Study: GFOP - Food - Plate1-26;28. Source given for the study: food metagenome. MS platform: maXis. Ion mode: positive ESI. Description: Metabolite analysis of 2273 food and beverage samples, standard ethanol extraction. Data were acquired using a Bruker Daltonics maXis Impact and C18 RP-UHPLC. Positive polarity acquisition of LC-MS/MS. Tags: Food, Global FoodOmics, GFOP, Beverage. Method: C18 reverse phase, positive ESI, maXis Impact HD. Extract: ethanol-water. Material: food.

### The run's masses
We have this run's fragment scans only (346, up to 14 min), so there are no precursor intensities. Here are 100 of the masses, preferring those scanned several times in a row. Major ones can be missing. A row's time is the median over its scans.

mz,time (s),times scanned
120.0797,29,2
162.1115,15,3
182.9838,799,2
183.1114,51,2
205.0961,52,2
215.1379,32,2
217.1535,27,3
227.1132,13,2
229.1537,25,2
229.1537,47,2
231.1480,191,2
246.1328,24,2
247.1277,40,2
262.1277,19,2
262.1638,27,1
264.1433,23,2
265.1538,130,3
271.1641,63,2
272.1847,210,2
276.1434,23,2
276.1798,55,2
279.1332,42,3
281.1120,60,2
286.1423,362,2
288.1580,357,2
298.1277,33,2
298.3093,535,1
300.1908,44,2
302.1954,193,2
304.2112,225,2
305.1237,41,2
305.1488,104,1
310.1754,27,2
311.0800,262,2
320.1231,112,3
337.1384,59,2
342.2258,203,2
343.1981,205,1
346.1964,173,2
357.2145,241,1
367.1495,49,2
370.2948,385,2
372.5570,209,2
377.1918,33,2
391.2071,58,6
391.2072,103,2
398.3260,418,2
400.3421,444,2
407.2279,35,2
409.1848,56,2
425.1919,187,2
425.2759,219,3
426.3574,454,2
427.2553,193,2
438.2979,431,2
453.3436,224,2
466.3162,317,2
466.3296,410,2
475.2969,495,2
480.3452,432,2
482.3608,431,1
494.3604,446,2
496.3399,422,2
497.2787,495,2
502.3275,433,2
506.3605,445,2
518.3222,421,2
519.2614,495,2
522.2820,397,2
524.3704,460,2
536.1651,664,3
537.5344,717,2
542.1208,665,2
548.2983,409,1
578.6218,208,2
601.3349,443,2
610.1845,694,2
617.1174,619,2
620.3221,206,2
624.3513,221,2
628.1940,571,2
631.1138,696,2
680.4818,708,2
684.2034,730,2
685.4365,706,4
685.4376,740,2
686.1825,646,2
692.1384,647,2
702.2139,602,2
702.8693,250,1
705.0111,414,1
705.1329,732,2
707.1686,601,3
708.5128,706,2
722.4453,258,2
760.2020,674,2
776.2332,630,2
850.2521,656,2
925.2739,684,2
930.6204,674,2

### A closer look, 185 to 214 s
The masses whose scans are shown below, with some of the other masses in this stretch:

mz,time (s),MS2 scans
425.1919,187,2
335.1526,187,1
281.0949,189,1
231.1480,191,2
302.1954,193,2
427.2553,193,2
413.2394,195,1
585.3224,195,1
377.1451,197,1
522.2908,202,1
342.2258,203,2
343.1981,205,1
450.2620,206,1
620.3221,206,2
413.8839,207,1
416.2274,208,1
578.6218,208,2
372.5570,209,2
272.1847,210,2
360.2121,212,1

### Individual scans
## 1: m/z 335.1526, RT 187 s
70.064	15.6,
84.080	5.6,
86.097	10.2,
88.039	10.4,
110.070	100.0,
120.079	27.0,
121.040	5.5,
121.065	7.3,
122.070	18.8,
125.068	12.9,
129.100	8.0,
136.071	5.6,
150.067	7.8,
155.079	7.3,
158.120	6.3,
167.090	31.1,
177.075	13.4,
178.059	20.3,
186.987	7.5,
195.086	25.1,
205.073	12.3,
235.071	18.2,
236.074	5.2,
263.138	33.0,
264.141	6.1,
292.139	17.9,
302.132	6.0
Small ions: 88.039 C3H6NO2+, 86.097 C5H12N+, 84.080 C5H10N+, 70.064 C4H8N+. Commonly read as 70.064 (proline immonium), though other structures fit.

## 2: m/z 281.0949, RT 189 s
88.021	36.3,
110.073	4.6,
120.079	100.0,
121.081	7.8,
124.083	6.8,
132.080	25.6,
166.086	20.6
Likely 3-phenyl-2-(1,3-thiazolidine-4-carbonylamino)propanoic acid, O=C(O)C(Cc1ccccc1)NC(=O)C1CSCN1 or a close isomer (C13H16N2O3S, [M+H]+).
Peak formulas, by exact mass: 166.086 C9H12NO2+ | 132.080 C9H10N+ | 120.079 C8H10N+ | 88.021 C3H6NS+

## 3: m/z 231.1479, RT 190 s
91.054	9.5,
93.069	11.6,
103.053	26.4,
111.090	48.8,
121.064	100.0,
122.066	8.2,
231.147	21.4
Ranked ion formulas (unconfirmed): C14H19N2O+, score 0.83. If right, neutral C14H18N2O, [M+H]+. Assuming C14H19N2O+: assigned product ions: 121.064 C8H9O+, 111.090 C6H11N2+, 103.053 C8H7+, 93.069 C7H9+, 91.054 C7H7+.

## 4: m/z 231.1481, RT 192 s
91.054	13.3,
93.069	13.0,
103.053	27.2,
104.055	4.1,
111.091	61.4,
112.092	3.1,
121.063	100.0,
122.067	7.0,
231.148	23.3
Ranked ion formulas (unconfirmed): C14H19N2O+, score 0.89. If right, neutral C14H18N2O, [M+H]+. Assuming C14H19N2O+: peaks explained: 121.063 C8H9O+, 111.091 C6H11N2+, 103.053 C8H7+, 93.069 C7H9+, 91.054 C7H7+.

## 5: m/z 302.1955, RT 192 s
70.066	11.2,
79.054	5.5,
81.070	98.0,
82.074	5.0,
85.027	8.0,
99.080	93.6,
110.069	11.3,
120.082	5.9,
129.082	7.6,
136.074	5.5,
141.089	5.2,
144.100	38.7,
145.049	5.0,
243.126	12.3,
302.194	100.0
Tentative composition C15H28NO5+.
Peak formulas, by exact mass: 302.194 precursor | 145.049 C6H9O4+ | 144.100 C7H14NO2+ | 141.089 C8H13O2+ | 136.074 C8H10NO+ | 99.080 C6H11O+ | 85.027 C4H5O2+ | 81.070 C6H9+ | 79.054 C6H7+ | 70.066 C4H8N+

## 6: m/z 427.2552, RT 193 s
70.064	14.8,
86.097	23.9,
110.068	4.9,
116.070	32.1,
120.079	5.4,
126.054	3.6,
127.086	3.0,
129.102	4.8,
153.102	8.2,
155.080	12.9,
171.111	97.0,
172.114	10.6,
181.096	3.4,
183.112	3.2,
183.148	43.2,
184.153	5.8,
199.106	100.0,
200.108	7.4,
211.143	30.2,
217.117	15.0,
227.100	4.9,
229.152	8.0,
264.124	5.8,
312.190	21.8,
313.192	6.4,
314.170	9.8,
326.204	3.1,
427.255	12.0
Likely formula C20H34N4O6 ([M+H]+, ion C20H35N4O6+). Likely class: Polypeptides.
Peak formulas, by exact mass: 427.255 precursor | 312.190 C15H26N3O4+ | 229.152 C11H21N2O3+ | 227.100 C10H15N2O4+ | 217.117 C9H17N2O4+ | 211.143 C11H19N2O2+ | 199.106 C9H15N2O3+ | 183.148 C10H19N2O+ | 171.111 C8H15N2O2+ | 155.080 C7H11N2O2+ | 153.102 C8H13N2O+ | 129.102 C6H13N2O+ | 120.079 C8H10N+ | 116.070 C5H10NO2+ | 86.097 C5H12N+ | 70.064 C4H8N+
Chance of each structure for C20H34N4O6 [M+H]+: CCC(C)C(NC(=O)C1CCCN1C(=O)C(N)C(C)O)C(=O)N1CCCC1C(=O)O (in silico) (7%) | CC(C)CC(NC(=O)C1CCCN1C(=O)C(N)C(C)O)C(=O)N1CCCC1C(=O)O (in silico) (6%) | other (87%)

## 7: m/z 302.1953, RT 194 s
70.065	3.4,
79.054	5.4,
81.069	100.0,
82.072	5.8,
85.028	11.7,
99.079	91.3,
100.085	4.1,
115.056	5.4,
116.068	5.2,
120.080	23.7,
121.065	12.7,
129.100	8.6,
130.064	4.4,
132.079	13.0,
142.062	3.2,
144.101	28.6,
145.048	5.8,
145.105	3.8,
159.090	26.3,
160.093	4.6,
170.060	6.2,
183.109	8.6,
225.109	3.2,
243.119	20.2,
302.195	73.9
Likely formula C15H27NO5 ([M+H]+, ion C15H28NO5+).
Peak formulas, by exact mass: 302.195 precursor | 243.119 C12H19O5+ loss of C3H9N | 145.048 C6H9O4+ | 144.101 C7H14NO2+ | 132.079 C9H10N+ | 130.064 C9H8N+ | 121.065 C8H9O+ | 120.080 C8H10N+ | 99.079 C6H11O+ | 85.028 C4H5O2+ | 81.069 C6H9+ | 79.054 C6H7+

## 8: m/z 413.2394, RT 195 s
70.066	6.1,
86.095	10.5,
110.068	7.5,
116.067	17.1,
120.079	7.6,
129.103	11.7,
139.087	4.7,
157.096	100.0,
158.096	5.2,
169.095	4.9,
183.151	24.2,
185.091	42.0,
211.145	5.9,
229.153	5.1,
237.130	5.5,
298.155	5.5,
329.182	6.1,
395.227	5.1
Likely formula C19H32N4O6 ([M+H]+, ion C19H33N4O6+).
Peak formulas, by exact mass: 395.227 C19H31N4O5+ loss of H2O | 298.155 C17H20N3O2+ | 237.130 C10H21O6+ | 229.153 C11H21N2O3+ | 211.145 C11H19N2O2+ | 185.091 C8H13N2O3+ | 169.095 C8H13N2O2+ | 158.096 C11H12N+ | 157.096 C7H13N2O2+ | 139.087 C7H11N2O+ | 129.103 C6H13N2O+ | 120.079 C8H10N+ | 86.095 C5H12N+ | 70.066 C4H8N+
Chance of each structure for C19H32N4O6 [M+H]+: CC(C)CC(NC(=O)C1CCCN1C(=O)C(N)CO)C(=O)N1CCCC1C(=O)O (in silico) (8%) | CCC(C)C(NC(=O)C1CCCN1C(=O)C(N)CO)C(=O)N1CCCC1C(=O)O (in silico) (8%) | other (84%)

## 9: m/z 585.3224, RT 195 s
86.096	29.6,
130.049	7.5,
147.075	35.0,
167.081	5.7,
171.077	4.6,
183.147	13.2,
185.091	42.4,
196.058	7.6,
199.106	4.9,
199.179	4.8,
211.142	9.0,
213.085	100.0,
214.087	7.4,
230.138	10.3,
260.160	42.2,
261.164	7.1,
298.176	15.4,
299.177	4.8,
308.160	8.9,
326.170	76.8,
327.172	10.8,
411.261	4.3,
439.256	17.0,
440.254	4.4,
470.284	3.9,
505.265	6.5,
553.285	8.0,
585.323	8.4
Likely formula C26H44N6O9 ([M+H]+, ion C26H45N6O9+).
Peak formulas, by exact mass: 585.323 precursor | 505.265 C25H37N4O7+ | 326.170 C15H24N3O5+ | 260.160 C11H22N3O4+ | 211.142 C11H19N2O2+ | 199.179 C11H23N2O+ | 199.106 C9H15N2O3+ | 185.091 C8H13N2O3+ | 183.147 C10H19N2O+ | 171.077 C7H11N2O3+ | 167.081 C8H11N2O2+ | 147.075 C5H11N2O3+ | 130.049 C5H8NO3+ | 86.096 C5H12N+

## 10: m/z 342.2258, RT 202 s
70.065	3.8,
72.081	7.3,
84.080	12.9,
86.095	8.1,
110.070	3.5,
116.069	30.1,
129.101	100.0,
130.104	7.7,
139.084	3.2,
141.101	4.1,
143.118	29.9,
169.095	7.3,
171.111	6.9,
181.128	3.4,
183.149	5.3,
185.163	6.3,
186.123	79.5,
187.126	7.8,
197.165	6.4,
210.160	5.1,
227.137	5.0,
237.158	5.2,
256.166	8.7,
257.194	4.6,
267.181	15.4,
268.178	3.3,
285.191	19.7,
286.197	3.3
Small ions: 143.118 C7H15N2O+, 116.069 C5H10NO2+, 86.095 C5H12N+, 84.080 C5H10N+, 72.081 C4H10N+.

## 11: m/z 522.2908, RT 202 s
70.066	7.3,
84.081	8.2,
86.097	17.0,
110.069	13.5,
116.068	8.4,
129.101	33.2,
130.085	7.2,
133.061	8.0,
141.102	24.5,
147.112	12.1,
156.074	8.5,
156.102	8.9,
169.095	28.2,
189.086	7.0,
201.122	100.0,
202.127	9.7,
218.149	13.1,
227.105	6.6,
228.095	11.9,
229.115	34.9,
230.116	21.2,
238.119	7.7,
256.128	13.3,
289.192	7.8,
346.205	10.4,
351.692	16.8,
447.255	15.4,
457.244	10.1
Precursor loses C2H5NO2 to 447.255. Small ions: 156.102 C8H14NO2+, 86.097 C5H12N+, 84.081 C5H10N+, 70.066 C4H8N+. Commonly read as 86.097 (leucine or isoleucine immonium), though other structures fit.

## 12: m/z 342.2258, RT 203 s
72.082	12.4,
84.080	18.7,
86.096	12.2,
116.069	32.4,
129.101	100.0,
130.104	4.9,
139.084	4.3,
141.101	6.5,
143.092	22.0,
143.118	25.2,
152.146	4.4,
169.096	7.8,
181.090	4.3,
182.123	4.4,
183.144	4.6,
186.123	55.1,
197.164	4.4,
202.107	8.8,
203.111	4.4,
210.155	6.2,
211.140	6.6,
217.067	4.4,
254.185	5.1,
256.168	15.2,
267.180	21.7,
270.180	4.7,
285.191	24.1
Small ions: 116.069 C5H10NO2+, 86.096 C5H12N+, 84.080 C5H10N+, 72.082 C4H10N+. Commonly read as 84.080 (lysine or pipecolate immonium), though other structures fit.

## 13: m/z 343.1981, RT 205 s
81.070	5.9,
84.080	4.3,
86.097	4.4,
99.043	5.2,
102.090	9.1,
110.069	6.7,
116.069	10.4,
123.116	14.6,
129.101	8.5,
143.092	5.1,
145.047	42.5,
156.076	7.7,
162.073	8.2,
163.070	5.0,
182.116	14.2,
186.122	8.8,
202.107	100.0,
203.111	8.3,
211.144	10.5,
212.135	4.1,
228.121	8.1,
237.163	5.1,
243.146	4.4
Tentative composition C20H27N2O3+. A better scan would help confirm this.
Peak formulas, by exact mass: 243.146 C15H19N2O+ | 237.163 C18H21+ | 211.144 C11H19N2O2+ | 182.116 C10H16NO2+ | 129.101 C6H13N2O+ | 123.116 C9H15+ | 116.069 C5H10NO2+ | 102.090 C5H12NO+ | 99.043 C5H7O2+ | 86.097 C5H12N+ | 84.080 C5H10N+ | 81.070 C6H9+

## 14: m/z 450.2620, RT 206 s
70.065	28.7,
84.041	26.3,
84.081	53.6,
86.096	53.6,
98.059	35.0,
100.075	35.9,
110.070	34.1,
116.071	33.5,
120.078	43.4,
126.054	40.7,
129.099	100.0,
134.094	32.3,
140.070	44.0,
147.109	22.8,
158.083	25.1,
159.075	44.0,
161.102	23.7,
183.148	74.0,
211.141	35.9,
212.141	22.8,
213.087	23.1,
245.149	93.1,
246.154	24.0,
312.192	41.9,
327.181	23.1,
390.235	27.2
Small ions: 116.071 C5H10NO2+, 86.096 C5H12N+, 84.081 C5H10N+, 70.065 C4H8N+. Commonly read as 86.096 (leucine or isoleucine immonium), 84.081 (lysine or pipecolate immonium), 70.065 (proline immonium), though other structures fit.

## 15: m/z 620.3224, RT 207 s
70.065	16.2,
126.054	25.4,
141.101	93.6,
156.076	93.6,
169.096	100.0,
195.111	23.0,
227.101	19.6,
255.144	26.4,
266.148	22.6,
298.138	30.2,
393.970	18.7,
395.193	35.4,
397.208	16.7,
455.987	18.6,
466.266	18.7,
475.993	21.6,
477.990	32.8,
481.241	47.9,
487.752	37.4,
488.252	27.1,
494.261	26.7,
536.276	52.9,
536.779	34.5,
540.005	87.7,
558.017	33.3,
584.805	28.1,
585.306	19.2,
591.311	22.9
Tentative composition C25H46N7O11+. This ion alone may not settle the call.
Peak formulas, by exact mass: 494.261 C23H36N5O7+ | 466.266 C22H36N5O6+ | 266.148 C13H20N3O3+ | 195.111 C10H15N2O2+ | 169.096 C8H13N2O2+ | 156.076 C6H10N3O2+ | 141.101 C7H13N2O+ | 126.054 C6H8NO2+ | 70.065 C4H8N+

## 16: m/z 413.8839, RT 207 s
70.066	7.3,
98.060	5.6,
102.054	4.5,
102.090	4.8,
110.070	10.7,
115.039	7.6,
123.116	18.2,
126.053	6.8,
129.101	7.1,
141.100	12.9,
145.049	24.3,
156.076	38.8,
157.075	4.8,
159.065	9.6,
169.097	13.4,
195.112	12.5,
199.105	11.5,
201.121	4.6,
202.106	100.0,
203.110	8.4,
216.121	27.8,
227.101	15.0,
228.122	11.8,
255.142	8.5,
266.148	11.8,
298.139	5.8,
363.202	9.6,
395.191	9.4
Small ions: 123.116 C9H15+, 70.066 C4H8N+.

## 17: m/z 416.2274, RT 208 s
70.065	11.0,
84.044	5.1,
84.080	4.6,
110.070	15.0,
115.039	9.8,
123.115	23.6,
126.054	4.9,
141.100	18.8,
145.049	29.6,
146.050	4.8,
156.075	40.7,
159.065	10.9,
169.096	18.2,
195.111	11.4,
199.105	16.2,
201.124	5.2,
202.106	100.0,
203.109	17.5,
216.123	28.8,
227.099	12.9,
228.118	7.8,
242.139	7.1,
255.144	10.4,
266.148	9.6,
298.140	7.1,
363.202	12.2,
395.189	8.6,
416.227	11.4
Likely formula C20H33NO8 ([M+H]+, ion C20H34NO8+). A better scan would help confirm this.
Peak formulas, by exact mass: 416.227 precursor | 298.140 C18H20NO3+ | 242.139 C12H20NO4+ | 216.123 C10H18NO4+ | 202.106 C9H16NO4+ | 159.065 C7H11O4+ | 145.049 C6H9O4+ | 126.054 C6H8NO2+ | 123.115 C9H15+ | 115.039 C5H7O3+ | 84.080 C5H10N+ | 84.044 C4H6NO+ | 70.065 C4H8N+

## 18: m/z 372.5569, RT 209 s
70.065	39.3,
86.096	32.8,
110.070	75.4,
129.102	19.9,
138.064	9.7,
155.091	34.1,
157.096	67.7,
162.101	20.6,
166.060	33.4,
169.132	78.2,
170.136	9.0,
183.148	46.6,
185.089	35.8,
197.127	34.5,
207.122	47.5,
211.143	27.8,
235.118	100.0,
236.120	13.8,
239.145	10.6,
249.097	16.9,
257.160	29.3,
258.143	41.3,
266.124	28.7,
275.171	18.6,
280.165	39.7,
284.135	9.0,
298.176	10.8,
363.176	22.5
Small ions: 86.096 C5H12N+, 70.065 C4H8N+. Commonly read as 86.096 (leucine or isoleucine immonium), 70.065 (proline immonium), though other structures fit.

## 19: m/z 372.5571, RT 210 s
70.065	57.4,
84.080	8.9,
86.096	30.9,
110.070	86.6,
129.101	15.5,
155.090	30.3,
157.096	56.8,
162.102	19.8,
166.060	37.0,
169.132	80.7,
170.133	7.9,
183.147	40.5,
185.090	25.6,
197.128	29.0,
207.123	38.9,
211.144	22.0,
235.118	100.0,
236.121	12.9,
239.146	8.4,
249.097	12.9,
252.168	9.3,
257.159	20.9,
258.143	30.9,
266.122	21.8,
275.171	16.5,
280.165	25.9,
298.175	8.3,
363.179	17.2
Small ions: 86.096 C5H12N+, 84.080 C5H10N+, 70.065 C4H8N+. Commonly read as 86.096 (leucine or isoleucine immonium), 70.065 (proline immonium), though other structures fit.

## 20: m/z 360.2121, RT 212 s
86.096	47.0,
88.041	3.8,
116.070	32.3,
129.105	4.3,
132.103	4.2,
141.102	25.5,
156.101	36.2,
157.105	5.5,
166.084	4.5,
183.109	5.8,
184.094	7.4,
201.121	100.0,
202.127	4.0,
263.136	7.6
Likely formula C16H29N3O6 ([M+H]+, ion C16H30N3O6+).
Peak formulas, by exact mass: 263.136 C14H19N2O3+ | 201.121 C9H17N2O3+ | 184.094 C9H14NO3+ | 166.084 C9H12NO2+ | 156.101 C8H14NO2+ | 141.102 C7H13N2O+ | 116.070 C5H10NO2+ | 86.096 C5H12N+
Chance of each structure for C16H29N3O6 [M+H]+: Asp-Ile-Ile, CCC(C)C(NC(=O)C(NC(=O)C(N)CC(=O)O)C(C)CC)C(=O)O (11%) | Asp-Leu-Ile, CCC(C)C(NC(=O)C(CC(C)C)NC(=O)C(N)CC(=O)O)C(=O)O (8%) | Asp-Leu-Leu, CC(C)CC(NC(=O)C(CC(C)C)NC(=O)C(N)CC(=O)O)C(=O)O (7%) | Asp-Ile-Leu, CCC(C)C(NC(=O)C(N)CC(=O)O)C(=O)NC(CC(C)C)C(=O)O (7%) | other (67%)

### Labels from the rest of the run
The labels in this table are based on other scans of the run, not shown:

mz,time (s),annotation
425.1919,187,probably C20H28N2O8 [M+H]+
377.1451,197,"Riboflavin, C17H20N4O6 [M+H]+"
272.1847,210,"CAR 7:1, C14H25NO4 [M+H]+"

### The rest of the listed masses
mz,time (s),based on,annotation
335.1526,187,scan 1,no label
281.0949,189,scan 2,"likely 3-phenyl-2-(1,3-thiazolidine-4-carbonylamino)propanoic acid or an isomer, C13H16N2O3S [M+H]+"
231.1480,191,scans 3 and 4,no label
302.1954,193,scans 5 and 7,probably C15H27NO5 [M+H]+
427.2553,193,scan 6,probably C20H34N4O6 [M+H]+
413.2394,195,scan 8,probably C19H32N4O6 [M+H]+
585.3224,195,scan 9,probably C26H44N6O9 [M+H]+
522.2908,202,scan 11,no label
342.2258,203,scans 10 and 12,no label
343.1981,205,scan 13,tentatively C20H27N2O3+
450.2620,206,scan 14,no label
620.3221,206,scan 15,tentatively C25H46N7O11+
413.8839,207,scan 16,no label
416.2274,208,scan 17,probably C20H33NO8 [M+H]+
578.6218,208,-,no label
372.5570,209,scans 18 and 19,no label
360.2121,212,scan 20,probably C16H29N3O6 [M+H]+